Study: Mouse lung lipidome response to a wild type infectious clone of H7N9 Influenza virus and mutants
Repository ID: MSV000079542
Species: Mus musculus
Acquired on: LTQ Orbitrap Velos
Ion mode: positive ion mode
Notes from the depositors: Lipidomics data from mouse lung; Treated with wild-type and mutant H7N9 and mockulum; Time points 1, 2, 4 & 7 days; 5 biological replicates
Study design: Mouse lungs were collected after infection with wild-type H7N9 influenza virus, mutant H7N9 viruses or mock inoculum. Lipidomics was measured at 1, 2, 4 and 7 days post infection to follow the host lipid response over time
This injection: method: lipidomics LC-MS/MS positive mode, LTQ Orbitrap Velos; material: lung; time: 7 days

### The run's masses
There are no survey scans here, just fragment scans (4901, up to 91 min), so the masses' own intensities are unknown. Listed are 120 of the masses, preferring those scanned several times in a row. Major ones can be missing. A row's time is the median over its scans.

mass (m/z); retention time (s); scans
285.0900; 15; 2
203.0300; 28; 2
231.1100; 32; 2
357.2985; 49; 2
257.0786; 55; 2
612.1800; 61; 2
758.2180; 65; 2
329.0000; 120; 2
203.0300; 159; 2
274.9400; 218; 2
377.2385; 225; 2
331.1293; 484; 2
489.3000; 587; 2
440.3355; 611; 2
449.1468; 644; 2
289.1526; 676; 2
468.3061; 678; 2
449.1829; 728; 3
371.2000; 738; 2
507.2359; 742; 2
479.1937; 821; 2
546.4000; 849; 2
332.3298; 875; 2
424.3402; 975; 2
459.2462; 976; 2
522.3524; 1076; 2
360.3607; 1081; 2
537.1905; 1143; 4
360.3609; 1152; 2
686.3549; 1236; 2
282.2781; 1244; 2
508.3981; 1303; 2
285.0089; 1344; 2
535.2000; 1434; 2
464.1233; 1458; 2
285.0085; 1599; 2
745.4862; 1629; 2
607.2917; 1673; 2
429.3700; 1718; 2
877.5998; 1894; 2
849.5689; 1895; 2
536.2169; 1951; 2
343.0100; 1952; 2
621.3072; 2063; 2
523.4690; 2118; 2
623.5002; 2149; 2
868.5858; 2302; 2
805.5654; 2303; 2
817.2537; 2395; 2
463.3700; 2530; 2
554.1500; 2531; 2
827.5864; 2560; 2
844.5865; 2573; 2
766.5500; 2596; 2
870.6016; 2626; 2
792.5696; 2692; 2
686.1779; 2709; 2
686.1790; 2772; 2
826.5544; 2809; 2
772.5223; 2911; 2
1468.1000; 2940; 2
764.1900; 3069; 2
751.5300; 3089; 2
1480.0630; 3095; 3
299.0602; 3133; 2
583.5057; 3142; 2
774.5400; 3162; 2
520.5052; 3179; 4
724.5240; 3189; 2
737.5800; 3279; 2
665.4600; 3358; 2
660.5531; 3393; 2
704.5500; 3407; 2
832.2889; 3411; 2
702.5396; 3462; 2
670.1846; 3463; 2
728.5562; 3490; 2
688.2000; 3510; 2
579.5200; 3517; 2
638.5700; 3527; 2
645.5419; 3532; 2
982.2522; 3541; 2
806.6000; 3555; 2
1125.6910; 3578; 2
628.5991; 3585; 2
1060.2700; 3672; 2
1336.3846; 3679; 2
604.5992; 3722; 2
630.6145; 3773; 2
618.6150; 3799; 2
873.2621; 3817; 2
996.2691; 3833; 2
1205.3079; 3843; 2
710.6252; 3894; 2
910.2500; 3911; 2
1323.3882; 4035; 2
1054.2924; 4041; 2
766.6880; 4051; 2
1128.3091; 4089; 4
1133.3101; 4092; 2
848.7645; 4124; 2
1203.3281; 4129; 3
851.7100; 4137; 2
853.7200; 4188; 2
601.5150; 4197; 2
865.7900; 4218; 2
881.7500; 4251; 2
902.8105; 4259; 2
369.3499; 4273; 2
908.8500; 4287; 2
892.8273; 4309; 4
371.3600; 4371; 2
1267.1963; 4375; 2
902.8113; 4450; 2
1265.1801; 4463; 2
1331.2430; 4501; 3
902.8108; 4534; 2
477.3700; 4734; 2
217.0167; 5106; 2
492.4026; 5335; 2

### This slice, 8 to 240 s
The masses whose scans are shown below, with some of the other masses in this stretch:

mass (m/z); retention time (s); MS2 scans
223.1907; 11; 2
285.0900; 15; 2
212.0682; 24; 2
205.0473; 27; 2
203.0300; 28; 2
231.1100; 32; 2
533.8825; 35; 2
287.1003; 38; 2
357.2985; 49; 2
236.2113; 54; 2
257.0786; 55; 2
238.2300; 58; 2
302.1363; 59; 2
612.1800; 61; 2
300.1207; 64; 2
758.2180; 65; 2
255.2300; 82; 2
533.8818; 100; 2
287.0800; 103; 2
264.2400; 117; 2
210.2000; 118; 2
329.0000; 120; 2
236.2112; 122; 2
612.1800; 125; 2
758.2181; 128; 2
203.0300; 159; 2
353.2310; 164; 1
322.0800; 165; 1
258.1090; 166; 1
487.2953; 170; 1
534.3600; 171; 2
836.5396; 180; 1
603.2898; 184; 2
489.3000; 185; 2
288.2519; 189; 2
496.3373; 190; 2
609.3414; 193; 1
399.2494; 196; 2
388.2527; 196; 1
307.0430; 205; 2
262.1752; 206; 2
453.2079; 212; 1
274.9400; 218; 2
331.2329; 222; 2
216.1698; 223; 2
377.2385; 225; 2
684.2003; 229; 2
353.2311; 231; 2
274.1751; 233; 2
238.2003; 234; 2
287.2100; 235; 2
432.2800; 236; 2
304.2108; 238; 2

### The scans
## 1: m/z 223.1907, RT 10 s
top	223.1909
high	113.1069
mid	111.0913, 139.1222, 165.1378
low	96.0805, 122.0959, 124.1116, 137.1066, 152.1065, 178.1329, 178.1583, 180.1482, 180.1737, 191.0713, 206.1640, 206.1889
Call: Formula C12H22N4 ([M+H]+), rings plus double bonds: 4. No structure assigned.
Annotated peaks: m/z 223.1909 C12H23N4+ (precursor); m/z 206.1640 C12H20N3+ loss of NH3; m/z 180.1482 C10H18N3+ loss of C2H5N; m/z 178.1329 C10H16N3+ loss of C2H7N; m/z 165.1378 C10H17N2+ loss of C2H6N2; m/z 139.1222 C8H15N2+ loss of C4H8N2; m/z 137.1066 C8H13N2+ loss of C4H10N2; m/z 124.1116 C8H14N+ loss of C4H9N3; m/z 122.0959 C8H12N+; m/z 113.1069 C6H13N2+; m/z 111.0913 C6H11N2+; m/z 96.0805 C6H10N+

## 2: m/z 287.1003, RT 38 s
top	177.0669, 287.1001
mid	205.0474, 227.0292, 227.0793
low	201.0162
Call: Precursor loses C2H4O2 to 227.0793.

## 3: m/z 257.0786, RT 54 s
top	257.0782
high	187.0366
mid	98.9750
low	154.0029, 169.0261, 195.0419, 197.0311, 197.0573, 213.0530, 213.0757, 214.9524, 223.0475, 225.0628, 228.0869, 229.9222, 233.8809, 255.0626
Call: Tentative formulas, best first: C9H14N4O3P+ 0.09.

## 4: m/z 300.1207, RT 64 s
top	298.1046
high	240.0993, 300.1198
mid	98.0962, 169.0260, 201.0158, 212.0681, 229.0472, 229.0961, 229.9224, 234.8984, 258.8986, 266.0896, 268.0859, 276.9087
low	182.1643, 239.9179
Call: Precursor loses C2H4O2 to 240.0993. By mass alone: 98.0962 C6H12N+.

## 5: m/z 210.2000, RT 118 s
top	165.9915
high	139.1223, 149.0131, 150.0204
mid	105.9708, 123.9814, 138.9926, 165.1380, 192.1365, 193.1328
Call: Unassigned.

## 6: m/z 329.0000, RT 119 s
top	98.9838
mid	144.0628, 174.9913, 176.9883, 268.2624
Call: Likely formula C10H14N2O4S2 ([M+K]+, ion C10H14KN2O4S2+). Estimated probability 1.00. Class: Benzene and substituted derivatives.
Annotated peaks: m/z 176.9883 C6H6KN2S+; m/z 98.9838 C2H4KO2+

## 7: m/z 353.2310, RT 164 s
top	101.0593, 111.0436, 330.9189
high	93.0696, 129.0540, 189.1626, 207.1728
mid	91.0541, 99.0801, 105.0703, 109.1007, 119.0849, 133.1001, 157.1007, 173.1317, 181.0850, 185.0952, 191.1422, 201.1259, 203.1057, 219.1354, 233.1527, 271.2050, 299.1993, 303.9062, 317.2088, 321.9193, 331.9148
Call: Ion formula probably C20H33O5+. Estimated probability 0.69.
Annotated peaks: m/z 317.2088 C20H29O3+ loss of 2 H2O; m/z 299.1993 C20H27O2+ loss of 3 H2O; m/z 271.2050 C19H27O+; m/z 233.1527 C15H21O2+; m/z 207.1728 C14H23O+; m/z 191.1422 C13H19O+; m/z 189.1626 C14H21+; m/z 185.0952 C13H13O+; m/z 181.0850 C10H13O3+; m/z 173.1317 C13H17+; m/z 157.1007 C12H13+; m/z 133.1001 C10H13+; m/z 129.0540 C6H9O3+; m/z 119.0849 C9H11+; m/z 111.0436 C6H7O2+; m/z 109.1007 C8H13+; m/z 105.0703 C8H9+; m/z 101.0593 C5H9O2+; m/z 99.0801 C6H11O+; m/z 93.0696 C7H9+; m/z 91.0541 C7H7+

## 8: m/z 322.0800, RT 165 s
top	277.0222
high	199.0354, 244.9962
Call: Best formula C15H13F2N3OS as [M+H]+; not identified further.
Annotated peaks: m/z 277.0222 C13H7F2N2OS+ loss of C2H7N; m/z 199.0354 C13H5F2+

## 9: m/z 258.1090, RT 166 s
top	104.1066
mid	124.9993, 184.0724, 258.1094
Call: By mass alone: 104.1066 C5H14NO+. Commonly read as 104.1066 (choline), though other structures fit. Tentative formulas, best first: C8H21NO6P+ 0.28; C10H21KNO4+ 0.19.

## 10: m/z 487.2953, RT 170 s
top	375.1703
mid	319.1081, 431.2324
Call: Likely formula C29H43O4P ([M+H]+, ion C29H44O4P+). Estimated probability 0.94. Class: Organic phosphoric acids and derivatives.
Annotated peaks: m/z 431.2324 C25H36O4P+ loss of C4H8; m/z 375.1703 C21H28O4P+; m/z 319.1081 C17H20O4P+
Candidates for C29H43O4P [M+H]+, with the chance of each: CC(C)(C)c1cc2c(c(C(C)(C)C)c1)OP(=O)(O)Oc1c(cc(C(C)(C)C)cc1C(C)(C)C)C2 0.33; CC(C)(C)c1ccc2c(C(C)(C)C)c1Cc1c(C(C)(C)C)ccc(c1C(C)(C)C)OP(=O)(O)O2 0.04; COP1(=O)Oc2c(cc(C(C)(C)C)cc2C(C)(C)C)-c2cc(C(C)(C)C)cc(C(C)(C)C)c2O1 0.04; CC(C)(C)c1cc2c(c(C(C)(C)C)c1)Cc1c(cc(C(C)(C)C)cc1C(C)(C)C)OP(=O)(O)O2 0.04; not listed 0.55

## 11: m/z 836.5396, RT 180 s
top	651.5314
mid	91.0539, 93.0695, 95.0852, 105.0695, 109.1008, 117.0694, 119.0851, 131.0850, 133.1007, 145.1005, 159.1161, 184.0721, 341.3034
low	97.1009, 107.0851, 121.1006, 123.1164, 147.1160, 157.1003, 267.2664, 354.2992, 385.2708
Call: Fragments are those of a phosphatidylserine. Mass fits PS 40:6, C46H78NO10P, as [M+H]+.
Annotated peaks: m/z 354.2992 C21H40NO3+; m/z 341.3034 C21H41O3+; m/z 267.2664 C18H35O+; m/z 159.1161 C12H15+; m/z 157.1003 C12H13+; m/z 147.1160 C11H15+; m/z 145.1005 C11H13+; m/z 133.1007 C10H13+; m/z 131.0850 C10H11+; m/z 123.1164 C9H15+; m/z 121.1006 C9H13+; m/z 119.0851 C9H11+; m/z 117.0694 C9H9+; m/z 109.1008 C8H13+; m/z 107.0851 C8H11+; m/z 105.0695 C8H9+; m/z 97.1009 C7H13+; m/z 95.0852 C7H11+; m/z 93.0695 C7H9+; m/z 91.0539 C7H7+

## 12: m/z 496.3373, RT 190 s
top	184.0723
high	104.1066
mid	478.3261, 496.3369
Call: Lipid: LPC 16:0 (C24H50NO7P, [M+H]+).
Annotated peaks: m/z 496.3369 C24H51NO7P+ (precursor); m/z 478.3261 C24H49NO6P+ loss of H2O; m/z 184.0723 C5H15NO4P+; m/z 104.1066 C5H14NO+

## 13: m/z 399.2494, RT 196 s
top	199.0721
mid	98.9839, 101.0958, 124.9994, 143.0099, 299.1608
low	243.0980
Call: Neutral formula C18H39O7P ([M+H]+); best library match Tri(butoxyethyl)phosphate, SMILES CCCCOCCOP(=O)(OCCOCCCC)OCCOCCCC.
Annotated peaks: m/z 299.1608 C12H28O6P+; m/z 243.0980 C8H20O6P+; m/z 199.0721 C6H16O5P+; m/z 143.0099 C2H8O5P+; m/z 124.9994 C2H6O4P+; m/z 101.0958 C6H13O+; m/z 98.9839 H4O4P+

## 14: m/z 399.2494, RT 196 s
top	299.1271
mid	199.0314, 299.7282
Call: Composition C18H40O7P+; not identified further. A better scan would help confirm this.

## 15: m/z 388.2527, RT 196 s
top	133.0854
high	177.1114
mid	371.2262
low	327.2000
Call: Best structure, with high confidence: Octaethylene glycol, OCCOCCOCCOCCOCCOCCOCCOCCO (C16H34O9, [M+NH4]+). Estimated probability 0.92. Class: Organooxygen compounds.
Annotated peaks: m/z 371.2262 C16H35O9+ loss of NH3; m/z 327.2000 C14H31O8+ loss of C2H7NO; m/z 177.1114 C8H17O4+; m/z 133.0854 C6H13O3+
Candidates for C16H34O9 [M+NH4]+, with the chance of each: Octaethylene glycol, OCCOCCOCCOCCOCCOCCOCCOCCO 0.92; not listed 0.08

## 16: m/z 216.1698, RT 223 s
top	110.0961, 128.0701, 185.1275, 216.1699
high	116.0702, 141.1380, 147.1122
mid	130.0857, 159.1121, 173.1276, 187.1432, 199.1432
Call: Likely formula C10H21N3O2 ([M+H]+, ion C10H22N3O2+). Estimated probability 0.82.
Annotated peaks: m/z 216.1699 C10H22N3O2+ (precursor); m/z 199.1432 C10H19N2O2+ loss of NH3; m/z 187.1432 C9H19N2O2+ loss of CH3N; m/z 185.1275 C9H17N2O2+ loss of CH5N; m/z 173.1276 C8H17N2O2+ loss of C2H5N; m/z 159.1121 C7H15N2O2+ loss of C3H7N; m/z 147.1122 C6H15N2O2+ loss of C4H7N; m/z 141.1380 C8H17N2+ loss of C2H5NO2; m/z 130.0857 C6H12NO2+ loss of C4H10N2; m/z 128.0701 C6H10NO2+ loss of C4H12N2; m/z 116.0702 C5H10NO2+; m/z 110.0961 C7H12N+

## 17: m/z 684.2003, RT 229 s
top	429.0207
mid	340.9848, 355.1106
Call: Likely siloxane background ion. A better scan would help confirm this. Estimated probability 0.93.

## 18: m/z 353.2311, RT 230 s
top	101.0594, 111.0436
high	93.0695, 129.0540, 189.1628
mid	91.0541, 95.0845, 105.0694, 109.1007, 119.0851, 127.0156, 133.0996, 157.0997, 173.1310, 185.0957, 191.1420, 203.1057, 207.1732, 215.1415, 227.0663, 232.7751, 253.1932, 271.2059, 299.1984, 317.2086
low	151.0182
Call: Ion formula probably C20H33O5+. Estimated probability 0.69.
Annotated peaks: m/z 317.2086 C20H29O3+ loss of 2 H2O; m/z 299.1984 C20H27O2+ loss of 3 H2O; m/z 253.1932 C19H25+; m/z 207.1732 C14H23O+; m/z 191.1420 C13H19O+; m/z 189.1628 C14H21+; m/z 185.0957 C13H13O+; m/z 173.1310 C13H17+; m/z 157.0997 C12H13+; m/z 129.0540 C6H9O3+; m/z 119.0851 C9H11+; m/z 111.0436 C6H7O2+; m/z 109.1007 C8H13+; m/z 105.0694 C8H9+; m/z 101.0594 C5H9O2+; m/z 95.0845 C7H11+; m/z 93.0695 C7H9+; m/z 91.0541 C7H7+

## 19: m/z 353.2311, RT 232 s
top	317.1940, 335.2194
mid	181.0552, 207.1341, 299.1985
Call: Ion formula probably C20H33O5+. Estimated probability 0.69.
Annotated peaks: m/z 335.2194 C20H31O4+ loss of H2O; m/z 299.1985 C20H27O2+ loss of 3 H2O
Candidates for C20H32O5 [M+H]+, with the chance of each: Prostaglandin H2, CCCCCC(O)C=CC1C2CC(OO2)C1CC=CCCCC(=O)O 0.29; not listed 0.71

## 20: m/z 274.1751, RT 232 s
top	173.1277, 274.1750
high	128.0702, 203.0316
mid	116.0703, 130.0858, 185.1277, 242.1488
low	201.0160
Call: Ion formula probably C12H24N3O4+. Estimated probability 0.80.
Annotated peaks: m/z 274.1750 C12H24N3O4+ (precursor); m/z 242.1488 C11H20N3O3+ loss of CH4O; m/z 185.1277 C9H17N2O2+ loss of C3H7NO2; m/z 173.1277 C8H17N2O2+; m/z 130.0858 C6H12NO2+; m/z 128.0702 C6H10NO2+; m/z 116.0703 C5H10NO2+

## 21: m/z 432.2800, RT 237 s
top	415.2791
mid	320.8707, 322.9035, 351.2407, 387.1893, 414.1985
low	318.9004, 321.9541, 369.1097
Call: Ion formula probably C18H42NO10+. A better scan would help confirm this.

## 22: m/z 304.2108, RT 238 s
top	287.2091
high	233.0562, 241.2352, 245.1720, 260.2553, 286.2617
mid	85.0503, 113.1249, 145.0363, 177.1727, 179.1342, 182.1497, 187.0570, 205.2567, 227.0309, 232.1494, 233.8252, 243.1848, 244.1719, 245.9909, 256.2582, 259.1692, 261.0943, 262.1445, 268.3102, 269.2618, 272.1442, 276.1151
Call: Composition C15H30NO5+; not identified further. A better scan would help confirm this. Some main peaks are unassigned, so the spectrum may be mixed.

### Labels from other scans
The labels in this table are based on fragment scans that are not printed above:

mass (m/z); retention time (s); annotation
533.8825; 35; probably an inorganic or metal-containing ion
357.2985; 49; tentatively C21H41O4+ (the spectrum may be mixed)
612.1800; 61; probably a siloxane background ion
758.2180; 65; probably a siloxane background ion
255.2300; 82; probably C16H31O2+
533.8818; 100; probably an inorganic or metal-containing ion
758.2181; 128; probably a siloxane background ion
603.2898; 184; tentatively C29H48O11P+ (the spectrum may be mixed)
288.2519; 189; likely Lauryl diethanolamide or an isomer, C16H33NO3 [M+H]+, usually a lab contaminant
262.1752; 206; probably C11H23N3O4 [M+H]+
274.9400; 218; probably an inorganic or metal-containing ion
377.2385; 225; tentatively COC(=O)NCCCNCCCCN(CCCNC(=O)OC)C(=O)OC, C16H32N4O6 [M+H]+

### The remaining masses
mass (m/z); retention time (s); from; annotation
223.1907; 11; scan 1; probably C12H22N4 [M+H]+
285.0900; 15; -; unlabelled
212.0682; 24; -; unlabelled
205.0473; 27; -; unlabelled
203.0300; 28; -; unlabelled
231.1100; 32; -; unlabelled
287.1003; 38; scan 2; unlabelled
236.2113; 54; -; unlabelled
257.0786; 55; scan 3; unlabelled
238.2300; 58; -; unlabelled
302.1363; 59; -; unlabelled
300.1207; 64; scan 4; unlabelled
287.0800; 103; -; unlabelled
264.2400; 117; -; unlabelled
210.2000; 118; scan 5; unlabelled
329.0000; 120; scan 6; probably C10H14N2O4S2 [M+K]+
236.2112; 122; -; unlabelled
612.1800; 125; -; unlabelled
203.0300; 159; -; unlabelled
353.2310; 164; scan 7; tentatively C20H33O5+
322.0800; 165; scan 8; probably C15H13F2N3OS [M+H]+
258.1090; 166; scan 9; unlabelled
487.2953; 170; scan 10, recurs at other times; probably C29H43O4P [M+H]+ (perhaps background, or a peak's tail)
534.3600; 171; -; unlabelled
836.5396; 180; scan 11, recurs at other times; PS 40:6, C46H78NO10P [M+H]+ (perhaps background, or a peak's tail)
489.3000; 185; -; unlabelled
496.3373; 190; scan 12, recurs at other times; LPC 16:0, C24H50NO7P [M+H]+ (perhaps background, or a peak's tail)
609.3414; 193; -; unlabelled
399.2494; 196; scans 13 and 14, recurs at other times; putatively Tri(butoxyethyl)phosphate, C18H39O7P [M+H]+, usually a lab contaminant (perhaps background, or a peak's tail)
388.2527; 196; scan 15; Octaethylene glycol, C16H34O9 [M+NH4]+, usually a lab contaminant
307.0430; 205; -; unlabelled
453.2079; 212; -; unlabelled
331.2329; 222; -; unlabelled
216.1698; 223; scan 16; probably C10H21N3O2 [M+H]+
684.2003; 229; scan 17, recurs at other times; probably a siloxane background ion (perhaps background, or a peak's tail)
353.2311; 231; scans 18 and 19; tentatively C20H33O5+
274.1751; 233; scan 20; tentatively C12H24N3O4+
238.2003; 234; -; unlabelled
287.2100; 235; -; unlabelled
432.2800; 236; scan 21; tentatively C18H42NO10+
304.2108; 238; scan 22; probably C15H30NO5+ (the spectrum may be mixed)